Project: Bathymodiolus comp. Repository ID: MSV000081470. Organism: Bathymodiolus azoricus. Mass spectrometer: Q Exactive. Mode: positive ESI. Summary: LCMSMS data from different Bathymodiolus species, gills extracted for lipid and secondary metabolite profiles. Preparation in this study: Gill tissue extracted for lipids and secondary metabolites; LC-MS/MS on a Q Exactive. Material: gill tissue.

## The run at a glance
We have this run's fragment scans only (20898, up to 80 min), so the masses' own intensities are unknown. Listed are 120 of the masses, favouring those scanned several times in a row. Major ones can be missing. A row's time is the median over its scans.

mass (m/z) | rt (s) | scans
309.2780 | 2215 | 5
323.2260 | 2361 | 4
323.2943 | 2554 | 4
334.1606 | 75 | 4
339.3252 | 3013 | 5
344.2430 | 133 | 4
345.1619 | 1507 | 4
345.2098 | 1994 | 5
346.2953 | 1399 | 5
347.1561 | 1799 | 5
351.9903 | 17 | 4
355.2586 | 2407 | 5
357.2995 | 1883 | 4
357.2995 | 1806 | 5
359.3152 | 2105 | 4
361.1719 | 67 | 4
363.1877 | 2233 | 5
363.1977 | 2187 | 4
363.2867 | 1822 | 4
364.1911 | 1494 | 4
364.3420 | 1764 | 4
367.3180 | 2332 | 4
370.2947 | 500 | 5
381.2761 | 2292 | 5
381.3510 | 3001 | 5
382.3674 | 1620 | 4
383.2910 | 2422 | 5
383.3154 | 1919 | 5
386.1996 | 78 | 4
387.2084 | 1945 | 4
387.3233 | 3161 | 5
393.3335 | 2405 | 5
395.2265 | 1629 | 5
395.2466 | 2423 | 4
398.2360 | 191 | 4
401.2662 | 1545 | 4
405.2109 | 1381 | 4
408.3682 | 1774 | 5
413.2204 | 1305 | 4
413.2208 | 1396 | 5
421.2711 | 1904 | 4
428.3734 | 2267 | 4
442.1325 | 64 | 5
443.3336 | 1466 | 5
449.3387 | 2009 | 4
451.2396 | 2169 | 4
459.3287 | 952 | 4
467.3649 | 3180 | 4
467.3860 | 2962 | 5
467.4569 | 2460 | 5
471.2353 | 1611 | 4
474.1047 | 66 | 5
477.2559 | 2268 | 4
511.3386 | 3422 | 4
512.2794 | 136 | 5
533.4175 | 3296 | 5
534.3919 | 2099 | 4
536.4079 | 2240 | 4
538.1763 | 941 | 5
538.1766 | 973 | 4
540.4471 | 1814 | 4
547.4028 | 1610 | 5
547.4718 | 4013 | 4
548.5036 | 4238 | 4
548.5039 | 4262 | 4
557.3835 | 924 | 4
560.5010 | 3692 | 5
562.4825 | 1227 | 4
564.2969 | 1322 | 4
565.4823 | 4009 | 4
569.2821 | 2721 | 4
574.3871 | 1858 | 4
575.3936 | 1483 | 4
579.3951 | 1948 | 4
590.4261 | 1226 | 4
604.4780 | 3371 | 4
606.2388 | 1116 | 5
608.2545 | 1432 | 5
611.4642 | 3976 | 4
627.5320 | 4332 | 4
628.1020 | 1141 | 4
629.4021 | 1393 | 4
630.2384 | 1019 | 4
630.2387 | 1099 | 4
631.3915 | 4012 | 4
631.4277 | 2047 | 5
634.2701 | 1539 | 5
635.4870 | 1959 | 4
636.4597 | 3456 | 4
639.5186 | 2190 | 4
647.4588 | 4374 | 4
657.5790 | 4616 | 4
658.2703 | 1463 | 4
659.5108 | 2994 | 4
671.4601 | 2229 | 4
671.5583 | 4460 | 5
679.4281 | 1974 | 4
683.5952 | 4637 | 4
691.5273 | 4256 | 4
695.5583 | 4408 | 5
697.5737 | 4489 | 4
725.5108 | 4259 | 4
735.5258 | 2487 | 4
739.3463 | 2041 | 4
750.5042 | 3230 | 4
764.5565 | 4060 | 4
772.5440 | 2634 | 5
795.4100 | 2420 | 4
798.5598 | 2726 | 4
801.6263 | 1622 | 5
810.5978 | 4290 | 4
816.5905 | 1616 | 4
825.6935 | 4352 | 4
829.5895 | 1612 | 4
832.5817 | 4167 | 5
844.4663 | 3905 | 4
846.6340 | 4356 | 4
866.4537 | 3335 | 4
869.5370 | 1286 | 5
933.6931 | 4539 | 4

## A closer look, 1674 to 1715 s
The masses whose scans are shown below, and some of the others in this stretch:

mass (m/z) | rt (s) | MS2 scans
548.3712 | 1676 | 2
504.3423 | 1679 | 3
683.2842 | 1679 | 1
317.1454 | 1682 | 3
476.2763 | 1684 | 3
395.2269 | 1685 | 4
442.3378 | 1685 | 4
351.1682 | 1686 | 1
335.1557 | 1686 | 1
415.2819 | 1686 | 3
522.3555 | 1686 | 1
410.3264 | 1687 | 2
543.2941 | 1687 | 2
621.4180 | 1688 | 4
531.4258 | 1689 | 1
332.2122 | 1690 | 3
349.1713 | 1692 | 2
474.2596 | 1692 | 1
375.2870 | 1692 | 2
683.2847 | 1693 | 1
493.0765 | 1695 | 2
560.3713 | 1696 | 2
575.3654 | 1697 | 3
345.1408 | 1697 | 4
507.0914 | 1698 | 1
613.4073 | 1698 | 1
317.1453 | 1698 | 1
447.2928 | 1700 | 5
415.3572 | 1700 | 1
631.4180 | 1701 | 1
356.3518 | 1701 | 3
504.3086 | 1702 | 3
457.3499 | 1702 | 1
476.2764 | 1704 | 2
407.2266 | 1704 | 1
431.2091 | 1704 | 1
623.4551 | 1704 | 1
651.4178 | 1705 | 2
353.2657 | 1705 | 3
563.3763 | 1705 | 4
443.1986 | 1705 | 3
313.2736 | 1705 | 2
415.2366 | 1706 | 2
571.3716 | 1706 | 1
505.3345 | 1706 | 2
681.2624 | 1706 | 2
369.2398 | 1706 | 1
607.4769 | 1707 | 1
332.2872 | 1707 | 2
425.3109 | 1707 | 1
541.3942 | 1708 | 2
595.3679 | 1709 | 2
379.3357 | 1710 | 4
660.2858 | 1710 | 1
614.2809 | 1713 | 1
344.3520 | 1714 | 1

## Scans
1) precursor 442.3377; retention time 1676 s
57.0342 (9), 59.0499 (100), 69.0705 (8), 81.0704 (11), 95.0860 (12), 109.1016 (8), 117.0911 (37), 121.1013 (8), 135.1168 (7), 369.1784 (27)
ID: Likely PPG (7), CC(O)COC(C)COC(C)COC(C)COC(C)COC(C)COC(C)CO or a close isomer (C21H44O8, [M+NH4]+).
Ranked candidates for C21H44O8 [M+NH4]+: PPG (7), CC(O)COC(C)COC(C)COC(C)COC(C)COC(C)COC(C)CO 32% | CC(O)COCC(C)OCC(C)OCC(C)OCC(C)OCC(C)OCC(C)O 6% | not listed 62%
Fragment ions: 57.0342 = C3H5O+ | 59.0499 = C3H7O+ | 69.0705 = C5H9+ | 81.0704 = C6H9+ | 95.0860 = C7H11+ | 109.1016 = C8H13+ | 117.0911 = C6H13O2+ | 121.1013 = C9H13+ | 135.1168 = C10H15+

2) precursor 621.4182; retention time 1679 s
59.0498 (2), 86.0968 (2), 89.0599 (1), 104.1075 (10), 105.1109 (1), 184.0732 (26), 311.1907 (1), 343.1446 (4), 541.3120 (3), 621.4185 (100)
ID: Fragments with one fitting formula: 104.1075 C5H14NO+, 86.0968 C5H12N+, 59.0498 C3H7O+. Formula: undetermined. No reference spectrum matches.

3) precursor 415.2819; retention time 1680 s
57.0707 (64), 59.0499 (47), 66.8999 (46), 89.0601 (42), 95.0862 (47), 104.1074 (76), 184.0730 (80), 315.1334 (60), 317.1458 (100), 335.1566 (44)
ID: Fragments with one fitting formula: 104.1074 C5H14NO+, 95.0862 C7H11+, 89.0601 C4H9O2+, 59.0499 C3H7O+, 57.0707 C4H9+. Formula: undetermined. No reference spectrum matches.

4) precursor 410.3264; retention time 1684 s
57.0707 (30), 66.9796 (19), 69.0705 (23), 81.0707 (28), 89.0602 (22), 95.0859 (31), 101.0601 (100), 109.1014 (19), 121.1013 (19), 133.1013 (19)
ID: C24H44NO4+; most likely C24H40O4 as [M+NH4]+. No structure assigned.
Fragment ions: 57.0707 = C4H9+ | 69.0705 = C5H9+ | 81.0707 = C6H9+ | 95.0859 = C7H11+ | 101.0601 = C5H9O2+ | 109.1014 = C8H13+ | 121.1013 = C9H13+ | 133.1013 = C10H13+

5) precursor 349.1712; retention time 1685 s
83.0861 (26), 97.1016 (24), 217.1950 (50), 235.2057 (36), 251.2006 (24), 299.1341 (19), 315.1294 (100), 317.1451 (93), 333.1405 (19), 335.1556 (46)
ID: Losses from the precursor: CH4O to 317.1451. Fragments with one fitting formula: 97.1016 C7H13+, 83.0861 C6H11+. Formula: undetermined. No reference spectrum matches.

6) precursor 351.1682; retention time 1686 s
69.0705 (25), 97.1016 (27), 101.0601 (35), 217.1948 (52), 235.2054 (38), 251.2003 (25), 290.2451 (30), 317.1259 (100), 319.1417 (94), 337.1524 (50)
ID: Fragments with one fitting formula: 101.0601 C5H9O2+, 97.1016 C7H13+, 69.0705 C5H9+. Formula: undetermined. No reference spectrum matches.

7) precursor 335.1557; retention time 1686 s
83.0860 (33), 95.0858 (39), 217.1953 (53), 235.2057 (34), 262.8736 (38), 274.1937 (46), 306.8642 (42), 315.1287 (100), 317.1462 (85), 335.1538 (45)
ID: Losses from the precursor: H2O to 317.1462. Fragments with one fitting formula: 95.0858 C7H11+, 83.0860 C6H11+. Formula: undetermined. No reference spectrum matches.

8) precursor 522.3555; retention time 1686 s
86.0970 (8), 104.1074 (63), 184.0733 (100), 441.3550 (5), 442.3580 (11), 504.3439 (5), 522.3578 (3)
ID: [M+H]+ of LPC 18:1, C26H52NO7P (rule-based lipid annotation).
Fragment ions: 86.0970 = C5H12N+ | 104.1074 = C5H14NO+ | 184.0733 = C5H15NO4P+ | 522.3578 = C26H53NO7P+ precursor

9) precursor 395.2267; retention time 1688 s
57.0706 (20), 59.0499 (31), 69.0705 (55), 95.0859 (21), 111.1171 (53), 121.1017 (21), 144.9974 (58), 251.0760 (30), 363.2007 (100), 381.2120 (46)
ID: Losses from the precursor: CH4O to 363.2007. Fragments with one fitting formula: 121.1017 C9H13+, 111.1171 C8H15+, 95.0859 C7H11+, 69.0705 C5H9+, 59.0499 C3H7O+, 57.0706 C4H9+. Formula: undetermined. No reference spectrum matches.

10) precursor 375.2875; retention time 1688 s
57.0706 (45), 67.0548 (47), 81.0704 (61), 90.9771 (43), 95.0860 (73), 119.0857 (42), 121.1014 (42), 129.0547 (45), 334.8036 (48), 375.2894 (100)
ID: Fragments with one fitting formula: 129.0547 C6H9O3+, 121.1014 C9H13+, 119.0857 C9H11+, 95.0860 C7H11+, 81.0704 C6H9+, 67.0548 C5H7+, 57.0706 C4H9+. Formula: undetermined. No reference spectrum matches.

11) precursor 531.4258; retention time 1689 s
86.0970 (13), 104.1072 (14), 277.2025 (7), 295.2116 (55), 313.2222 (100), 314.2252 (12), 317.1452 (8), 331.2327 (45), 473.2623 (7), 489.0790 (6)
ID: Fragments with one fitting formula: 104.1072 C5H14NO+, 86.0970 C5H12N+. Formula: undetermined. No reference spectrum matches.

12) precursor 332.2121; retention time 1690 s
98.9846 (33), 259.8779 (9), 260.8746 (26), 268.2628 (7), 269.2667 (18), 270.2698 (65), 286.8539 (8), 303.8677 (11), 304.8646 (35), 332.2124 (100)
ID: Formula: undetermined. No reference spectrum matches.

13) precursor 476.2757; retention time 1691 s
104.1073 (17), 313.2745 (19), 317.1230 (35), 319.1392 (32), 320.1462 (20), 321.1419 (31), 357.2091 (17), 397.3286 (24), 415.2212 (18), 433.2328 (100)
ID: Best ion formula, uncertain: C21H44NNaO7P+. This ion alone may not settle the call.
Fragment ions: 104.1073 = C5H14NO+ | 313.2745 = C19H37O3+ (C2H7NNaO4P lost) | 433.2328 = C19H39NaO7P+ (C2H5N lost)

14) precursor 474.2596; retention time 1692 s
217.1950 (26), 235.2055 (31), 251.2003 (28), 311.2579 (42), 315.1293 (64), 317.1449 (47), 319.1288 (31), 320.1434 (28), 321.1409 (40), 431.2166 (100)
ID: Likely the lipid LPE 16:1 (C21H42NO7P, [M+Na]+). A better scan would help confirm this.
Fragment ions: 217.1950 = C16H25+ | 235.2055 = C16H27O+ | 251.2003 = C16H27O2+ | 311.2579 = C19H35O3+ (C2H7NNaO4P lost) | 319.1288 = C12H25NaO6P+ (C9H17NO lost) | 431.2166 = C19H37NaO7P+ (C2H5N lost)

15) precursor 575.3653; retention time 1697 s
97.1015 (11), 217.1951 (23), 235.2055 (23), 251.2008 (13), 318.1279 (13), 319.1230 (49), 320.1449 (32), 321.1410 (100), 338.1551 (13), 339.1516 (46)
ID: Fragments with one fitting formula: 97.1015 C7H13+. Formula: undetermined. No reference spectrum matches.

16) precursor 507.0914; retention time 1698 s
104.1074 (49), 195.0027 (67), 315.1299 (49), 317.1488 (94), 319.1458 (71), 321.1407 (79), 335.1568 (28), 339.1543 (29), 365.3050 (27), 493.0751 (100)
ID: Fragments with one fitting formula: 104.1074 C5H14NO+. Formula: undetermined. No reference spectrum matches.

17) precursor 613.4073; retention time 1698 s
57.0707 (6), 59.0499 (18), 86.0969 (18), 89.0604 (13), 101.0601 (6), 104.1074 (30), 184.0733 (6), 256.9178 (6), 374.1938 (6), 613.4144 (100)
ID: Fragments with one fitting formula: 104.1074 C5H14NO+, 101.0601 C5H9O2+, 89.0604 C4H9O2+, 86.0969 C5H12N+, 59.0499 C3H7O+. Formula: undetermined. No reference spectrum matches.

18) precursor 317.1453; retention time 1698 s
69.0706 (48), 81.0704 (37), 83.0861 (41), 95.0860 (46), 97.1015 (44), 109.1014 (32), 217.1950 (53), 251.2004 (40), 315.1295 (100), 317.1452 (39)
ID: Fragments with one fitting formula: 109.1014 C8H13+, 97.1015 C7H13+, 95.0860 C7H11+, 83.0861 C6H11+, 81.0704 C6H9+, 69.0706 C5H9+. Formula: undetermined. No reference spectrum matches.

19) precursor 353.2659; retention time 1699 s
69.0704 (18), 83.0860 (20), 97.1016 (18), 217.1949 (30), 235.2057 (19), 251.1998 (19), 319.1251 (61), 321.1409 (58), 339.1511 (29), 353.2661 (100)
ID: Fragments with one fitting formula: 97.1016 C7H13+, 83.0860 C6H11+, 69.0704 C5H9+. Formula: undetermined. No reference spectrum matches.

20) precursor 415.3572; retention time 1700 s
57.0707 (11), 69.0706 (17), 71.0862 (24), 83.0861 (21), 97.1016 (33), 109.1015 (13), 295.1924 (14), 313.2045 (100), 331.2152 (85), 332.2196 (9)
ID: Best ion formula, uncertain: C28H47O2+. Much of the strong signal is not assigned to this ion.

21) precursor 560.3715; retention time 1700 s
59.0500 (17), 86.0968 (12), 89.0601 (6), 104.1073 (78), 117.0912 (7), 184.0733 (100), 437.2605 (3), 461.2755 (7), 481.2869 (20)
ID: C29H55NO7P+; most likely C29H54NO7P as [M+H]+. No structure assigned. Likely class: Glycerophospholipids.
Fragment ions: 59.0500 = C3H7O+ | 86.0968 = C5H12N+ | 104.1073 = C5H14NO+ | 117.0912 = C6H13O2+ | 184.0733 = C5H15NO4P+

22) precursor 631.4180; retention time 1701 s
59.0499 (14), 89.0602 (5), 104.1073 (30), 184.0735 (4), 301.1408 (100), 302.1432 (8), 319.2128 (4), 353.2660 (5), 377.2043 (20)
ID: Fragments with one fitting formula: 104.1073 C5H14NO+, 59.0499 C3H7O+. Formula: undetermined. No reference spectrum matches.

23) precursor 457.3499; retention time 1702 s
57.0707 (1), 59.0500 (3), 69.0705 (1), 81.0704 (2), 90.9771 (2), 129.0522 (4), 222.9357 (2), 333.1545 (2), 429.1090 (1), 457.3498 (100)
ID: Fragments with one fitting formula: 81.0704 C6H9+, 69.0705 C5H9+, 57.0707 C4H9+. Formula: undetermined. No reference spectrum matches.

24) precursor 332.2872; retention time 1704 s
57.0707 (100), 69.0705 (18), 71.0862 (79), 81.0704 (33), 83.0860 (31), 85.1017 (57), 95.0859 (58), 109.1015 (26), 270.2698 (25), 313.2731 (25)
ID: Fragments with one fitting formula: 109.1015 C8H13+, 95.0859 C7H11+, 85.1017 C6H13+, 83.0860 C6H11+, 81.0704 C6H9+, 71.0862 C5H11+, 69.0705 C5H9+, 57.0707 C4H9+. Formula: undetermined. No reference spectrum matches.

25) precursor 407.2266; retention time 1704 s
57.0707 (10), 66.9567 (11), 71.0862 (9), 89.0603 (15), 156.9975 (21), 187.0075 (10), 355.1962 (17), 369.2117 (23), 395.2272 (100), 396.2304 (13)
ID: Fragments with one fitting formula: 89.0603 C4H9O2+, 71.0862 C5H11+. Formula: undetermined. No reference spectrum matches.

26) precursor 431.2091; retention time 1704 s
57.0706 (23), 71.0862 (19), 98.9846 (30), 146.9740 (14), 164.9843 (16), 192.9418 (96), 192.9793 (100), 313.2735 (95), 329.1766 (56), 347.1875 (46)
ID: Fragments with one fitting formula: 71.0862 C5H11+, 57.0706 C4H9+. Formula: undetermined. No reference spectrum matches.

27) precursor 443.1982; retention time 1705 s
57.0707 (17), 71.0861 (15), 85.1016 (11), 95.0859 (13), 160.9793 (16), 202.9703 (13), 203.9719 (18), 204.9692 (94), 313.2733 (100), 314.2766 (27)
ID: Fragments with one fitting formula: 95.0859 C7H11+, 85.1016 C6H13+, 71.0861 C5H11+, 57.0707 C4H9+. Formula: undetermined. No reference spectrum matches.

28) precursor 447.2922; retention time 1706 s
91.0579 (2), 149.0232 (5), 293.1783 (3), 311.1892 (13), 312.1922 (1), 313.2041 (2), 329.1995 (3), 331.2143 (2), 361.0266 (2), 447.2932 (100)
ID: The ion is C21H44NaO8+. This ion alone may not settle the call.

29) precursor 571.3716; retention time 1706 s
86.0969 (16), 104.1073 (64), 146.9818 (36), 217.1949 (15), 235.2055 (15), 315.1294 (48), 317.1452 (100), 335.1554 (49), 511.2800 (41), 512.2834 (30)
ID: Fragments with one fitting formula: 104.1073 C5H14NO+, 86.0969 C5H12N+. Formula: undetermined. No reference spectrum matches.

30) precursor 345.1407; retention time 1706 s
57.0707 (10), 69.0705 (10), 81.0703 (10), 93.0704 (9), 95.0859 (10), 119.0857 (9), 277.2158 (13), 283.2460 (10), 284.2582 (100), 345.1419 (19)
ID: Fragments with one fitting formula: 119.0857 C9H11+, 95.0859 C7H11+, 93.0704 C7H9+, 81.0703 C6H9+, 69.0705 C5H9+, 57.0707 C4H9+. Formula: undetermined. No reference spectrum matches.

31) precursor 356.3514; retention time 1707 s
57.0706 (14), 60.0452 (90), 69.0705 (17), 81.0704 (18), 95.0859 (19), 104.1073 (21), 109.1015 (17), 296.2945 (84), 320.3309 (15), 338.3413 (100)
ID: C22H46NO2+; most likely C22H45NO2 as [M+H]+. No structure assigned.
Fragment ions: 57.0706 = C4H9+ | 60.0452 = C2H6NO+ | 69.0705 = C5H9+ | 81.0704 = C6H9+ | 95.0859 = C7H11+ | 104.1073 = C5H14NO+ | 109.1015 = C8H13+ | 296.2945 = C19H38NO+ (C3H8O lost) | 320.3309 = C22H42N+ (2 H2O lost) | 338.3413 = C22H44NO+ (H2O lost)

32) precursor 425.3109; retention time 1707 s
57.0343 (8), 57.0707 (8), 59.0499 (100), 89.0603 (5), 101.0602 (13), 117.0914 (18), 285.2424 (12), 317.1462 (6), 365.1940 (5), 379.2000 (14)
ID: Likely PPG (7), CC(O)COC(C)COC(C)COC(C)COC(C)COC(C)COC(C)CO or a close isomer (C21H44O8, [M+H]+). Likely class: Organooxygen compounds.
Ranked candidates for C21H44O8 [M+H]+: PPG (7), CC(O)COC(C)COC(C)COC(C)COC(C)COC(C)COC(C)CO 22% | not listed 78%
Fragment ions: 57.0343 = C3H5O+ | 57.0707 = C4H9+ | 59.0499 = C3H7O+ | 89.0603 = C4H9O2+ | 101.0602 = C5H9O2+ | 117.0914 = C6H13O2+

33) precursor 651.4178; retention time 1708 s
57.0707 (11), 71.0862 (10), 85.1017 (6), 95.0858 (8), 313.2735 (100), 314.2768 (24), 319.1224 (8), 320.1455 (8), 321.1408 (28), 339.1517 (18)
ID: Fragments with one fitting formula: 95.0858 C7H11+, 85.1017 C6H13+, 71.0862 C5H11+, 57.0707 C4H9+. Formula: undetermined. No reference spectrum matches.

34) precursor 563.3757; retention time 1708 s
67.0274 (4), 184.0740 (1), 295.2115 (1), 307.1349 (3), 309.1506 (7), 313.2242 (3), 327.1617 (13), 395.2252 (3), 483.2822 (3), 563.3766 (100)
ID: The ion is C27H56NaO10+. This ion alone may not settle the call.

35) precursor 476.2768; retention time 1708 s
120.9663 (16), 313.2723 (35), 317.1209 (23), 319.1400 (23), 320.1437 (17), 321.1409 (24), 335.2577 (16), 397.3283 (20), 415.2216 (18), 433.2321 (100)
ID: Losses from the precursor: C2H8NO4P to 335.2577. Formula: undetermined. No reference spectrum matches.

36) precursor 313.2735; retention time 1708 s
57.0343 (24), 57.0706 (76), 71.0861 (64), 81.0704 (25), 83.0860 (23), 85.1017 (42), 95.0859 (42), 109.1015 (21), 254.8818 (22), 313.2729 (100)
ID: The ion is C19H37O3+.
Fragment ions: 57.0343 = C3H5O+ | 57.0706 = C4H9+ | 71.0861 = C5H11+ | 81.0704 = C6H9+ | 83.0860 = C6H11+ | 85.1017 = C6H13+ | 95.0859 = C7H11+ | 109.1015 = C8H13+ | 313.2729 = C19H37O3+ precursor

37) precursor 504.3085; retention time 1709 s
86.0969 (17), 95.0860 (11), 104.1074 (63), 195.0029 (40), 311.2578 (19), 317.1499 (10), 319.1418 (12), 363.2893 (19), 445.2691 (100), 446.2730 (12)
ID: Best ion formula, uncertain: C25H47NO7P+. A better scan would help confirm this.

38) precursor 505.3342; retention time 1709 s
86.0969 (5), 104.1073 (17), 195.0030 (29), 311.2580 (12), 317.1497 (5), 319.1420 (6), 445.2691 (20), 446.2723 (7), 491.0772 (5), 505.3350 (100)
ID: Fragments with one fitting formula: 104.1073 C5H14NO+, 86.0969 C5H12N+. Formula: undetermined. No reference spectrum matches.

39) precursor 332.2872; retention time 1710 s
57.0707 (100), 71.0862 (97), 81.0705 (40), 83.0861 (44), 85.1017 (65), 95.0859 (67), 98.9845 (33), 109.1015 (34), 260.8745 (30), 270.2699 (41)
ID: Fragments with one fitting formula: 109.1015 C8H13+, 95.0859 C7H11+, 85.1017 C6H13+, 83.0861 C6H11+, 81.0705 C6H9+, 71.0862 C5H11+, 57.0707 C4H9+. Formula: undetermined. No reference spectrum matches.

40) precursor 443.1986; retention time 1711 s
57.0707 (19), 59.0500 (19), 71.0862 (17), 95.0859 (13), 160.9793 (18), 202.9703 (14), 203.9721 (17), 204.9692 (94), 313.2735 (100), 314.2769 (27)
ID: Fragments with one fitting formula: 95.0859 C7H11+, 71.0862 C5H11+, 59.0500 C3H7O+, 57.0707 C4H9+. Formula: undetermined. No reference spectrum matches.

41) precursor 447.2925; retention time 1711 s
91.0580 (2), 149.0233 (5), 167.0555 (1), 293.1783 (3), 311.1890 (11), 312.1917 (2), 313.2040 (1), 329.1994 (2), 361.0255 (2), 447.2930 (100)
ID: The ion is C21H44NaO8+. This ion alone may not settle the call.

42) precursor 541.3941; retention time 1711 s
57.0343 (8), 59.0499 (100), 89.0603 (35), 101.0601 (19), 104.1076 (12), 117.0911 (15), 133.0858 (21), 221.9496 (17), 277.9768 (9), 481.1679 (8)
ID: Likely PPG (9), CC(O)COC(C)COC(C)COC(C)COC(C)COC(C)COC(C)COC(C)COC(C)CO or a close isomer (C27H56O10, [M+H]+). Likely class: Organooxygen compounds.
Ranked candidates for C27H56O10 [M+H]+: PPG (9), CC(O)COC(C)COC(C)COC(C)COC(C)COC(C)COC(C)COC(C)COC(C)CO 49% | not listed 51%
Fragment ions: 57.0343 = C3H5O+ | 59.0499 = C3H7O+ | 89.0603 = C4H9O2+ | 101.0601 = C5H9O2+ | 117.0911 = C6H13O2+ | 133.0858 = C6H13O3+

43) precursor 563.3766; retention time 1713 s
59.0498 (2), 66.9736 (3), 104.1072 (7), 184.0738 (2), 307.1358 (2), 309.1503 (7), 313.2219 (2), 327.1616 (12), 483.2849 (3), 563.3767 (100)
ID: The ion is C27H56NaO10+. This ion alone may not settle the call.

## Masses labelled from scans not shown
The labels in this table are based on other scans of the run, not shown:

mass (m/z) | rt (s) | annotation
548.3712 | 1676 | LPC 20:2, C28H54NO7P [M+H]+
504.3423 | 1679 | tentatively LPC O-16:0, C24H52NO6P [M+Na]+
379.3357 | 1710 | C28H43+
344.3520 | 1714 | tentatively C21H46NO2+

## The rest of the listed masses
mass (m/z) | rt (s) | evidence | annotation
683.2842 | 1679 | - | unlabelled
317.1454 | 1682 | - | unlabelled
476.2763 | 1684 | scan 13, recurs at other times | tentatively C21H44NNaO7P+ (perhaps background, or a peak's tail)
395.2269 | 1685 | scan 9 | unlabelled
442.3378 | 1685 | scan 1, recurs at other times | likely PPG (7) or an isomer, C21H44O8 [M+NH4]+, usually a lab contaminant (perhaps background, or a peak's tail)
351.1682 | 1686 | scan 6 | unlabelled
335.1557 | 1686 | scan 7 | unlabelled
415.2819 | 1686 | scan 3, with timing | probably [M+Na]+ of the molecule that gives 410.3264 (C24H40O4)
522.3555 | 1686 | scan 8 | LPC 18:1, C26H52NO7P [M+H]+
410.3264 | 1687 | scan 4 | probably C24H40O4 [M+NH4]+
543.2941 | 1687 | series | likely an ethoxylated polymer, in a series 44.026 Da apart in neutral mass
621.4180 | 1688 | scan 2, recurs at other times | unlabelled (perhaps background, or a peak's tail)
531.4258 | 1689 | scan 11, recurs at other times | unlabelled (perhaps background, or a peak's tail)
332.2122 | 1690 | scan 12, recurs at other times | unlabelled (perhaps background, or a peak's tail)
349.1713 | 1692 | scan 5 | unlabelled
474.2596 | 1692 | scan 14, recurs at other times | likely LPE 16:1, C21H42NO7P [M+Na]+ (perhaps background, or a peak's tail)
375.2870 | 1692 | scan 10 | unlabelled
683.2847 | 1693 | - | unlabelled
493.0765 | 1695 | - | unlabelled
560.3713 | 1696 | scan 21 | probably C29H54NO7P [M+H]+
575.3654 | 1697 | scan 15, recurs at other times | unlabelled (perhaps background, or a peak's tail)
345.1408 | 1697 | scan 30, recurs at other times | unlabelled (perhaps background, or a peak's tail)
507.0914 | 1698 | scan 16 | unlabelled
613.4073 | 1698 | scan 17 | unlabelled
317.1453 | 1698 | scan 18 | unlabelled
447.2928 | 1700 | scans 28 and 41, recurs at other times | probably C21H44NaO8+ (perhaps background, or a peak's tail)
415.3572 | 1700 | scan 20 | tentatively C28H47O2+ (the spectrum may be mixed)
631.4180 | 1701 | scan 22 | unlabelled
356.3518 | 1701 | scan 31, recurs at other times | probably C22H45NO2 [M+H]+ (perhaps background, or a peak's tail)
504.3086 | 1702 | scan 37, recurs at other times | tentatively C25H47NO7P+ (perhaps background, or a peak's tail)
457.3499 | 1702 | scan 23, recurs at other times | unlabelled (perhaps background, or a peak's tail)
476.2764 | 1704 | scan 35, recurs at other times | unlabelled (perhaps background, or a peak's tail)
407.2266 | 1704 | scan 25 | unlabelled
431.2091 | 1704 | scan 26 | unlabelled
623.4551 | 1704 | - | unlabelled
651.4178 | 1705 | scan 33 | unlabelled
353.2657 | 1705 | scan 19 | unlabelled
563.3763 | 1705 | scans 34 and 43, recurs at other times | probably C27H56NaO10+ (perhaps background, or a peak's tail)
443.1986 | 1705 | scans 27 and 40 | unlabelled
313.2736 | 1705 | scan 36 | C19H37O3+
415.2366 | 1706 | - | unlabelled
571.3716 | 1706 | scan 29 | unlabelled
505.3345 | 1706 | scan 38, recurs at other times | unlabelled (perhaps background, or a peak's tail)
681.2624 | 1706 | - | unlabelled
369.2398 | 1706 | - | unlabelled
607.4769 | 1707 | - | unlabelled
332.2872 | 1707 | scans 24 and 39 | unlabelled
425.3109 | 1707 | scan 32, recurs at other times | likely PPG (7) or an isomer, C21H44O8 [M+H]+, usually a lab contaminant (perhaps background, or a peak's tail)
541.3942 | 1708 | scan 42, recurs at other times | likely PPG (9) or an isomer, C27H56O10 [M+H]+, usually a lab contaminant (perhaps background, or a peak's tail)
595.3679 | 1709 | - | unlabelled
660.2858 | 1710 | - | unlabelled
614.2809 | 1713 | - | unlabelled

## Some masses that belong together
- At 1687 s, 2 masses probably come from one molecule, C24H40O4: 410.3264 [M+NH4]+ and 415.2819 [M+Na]+.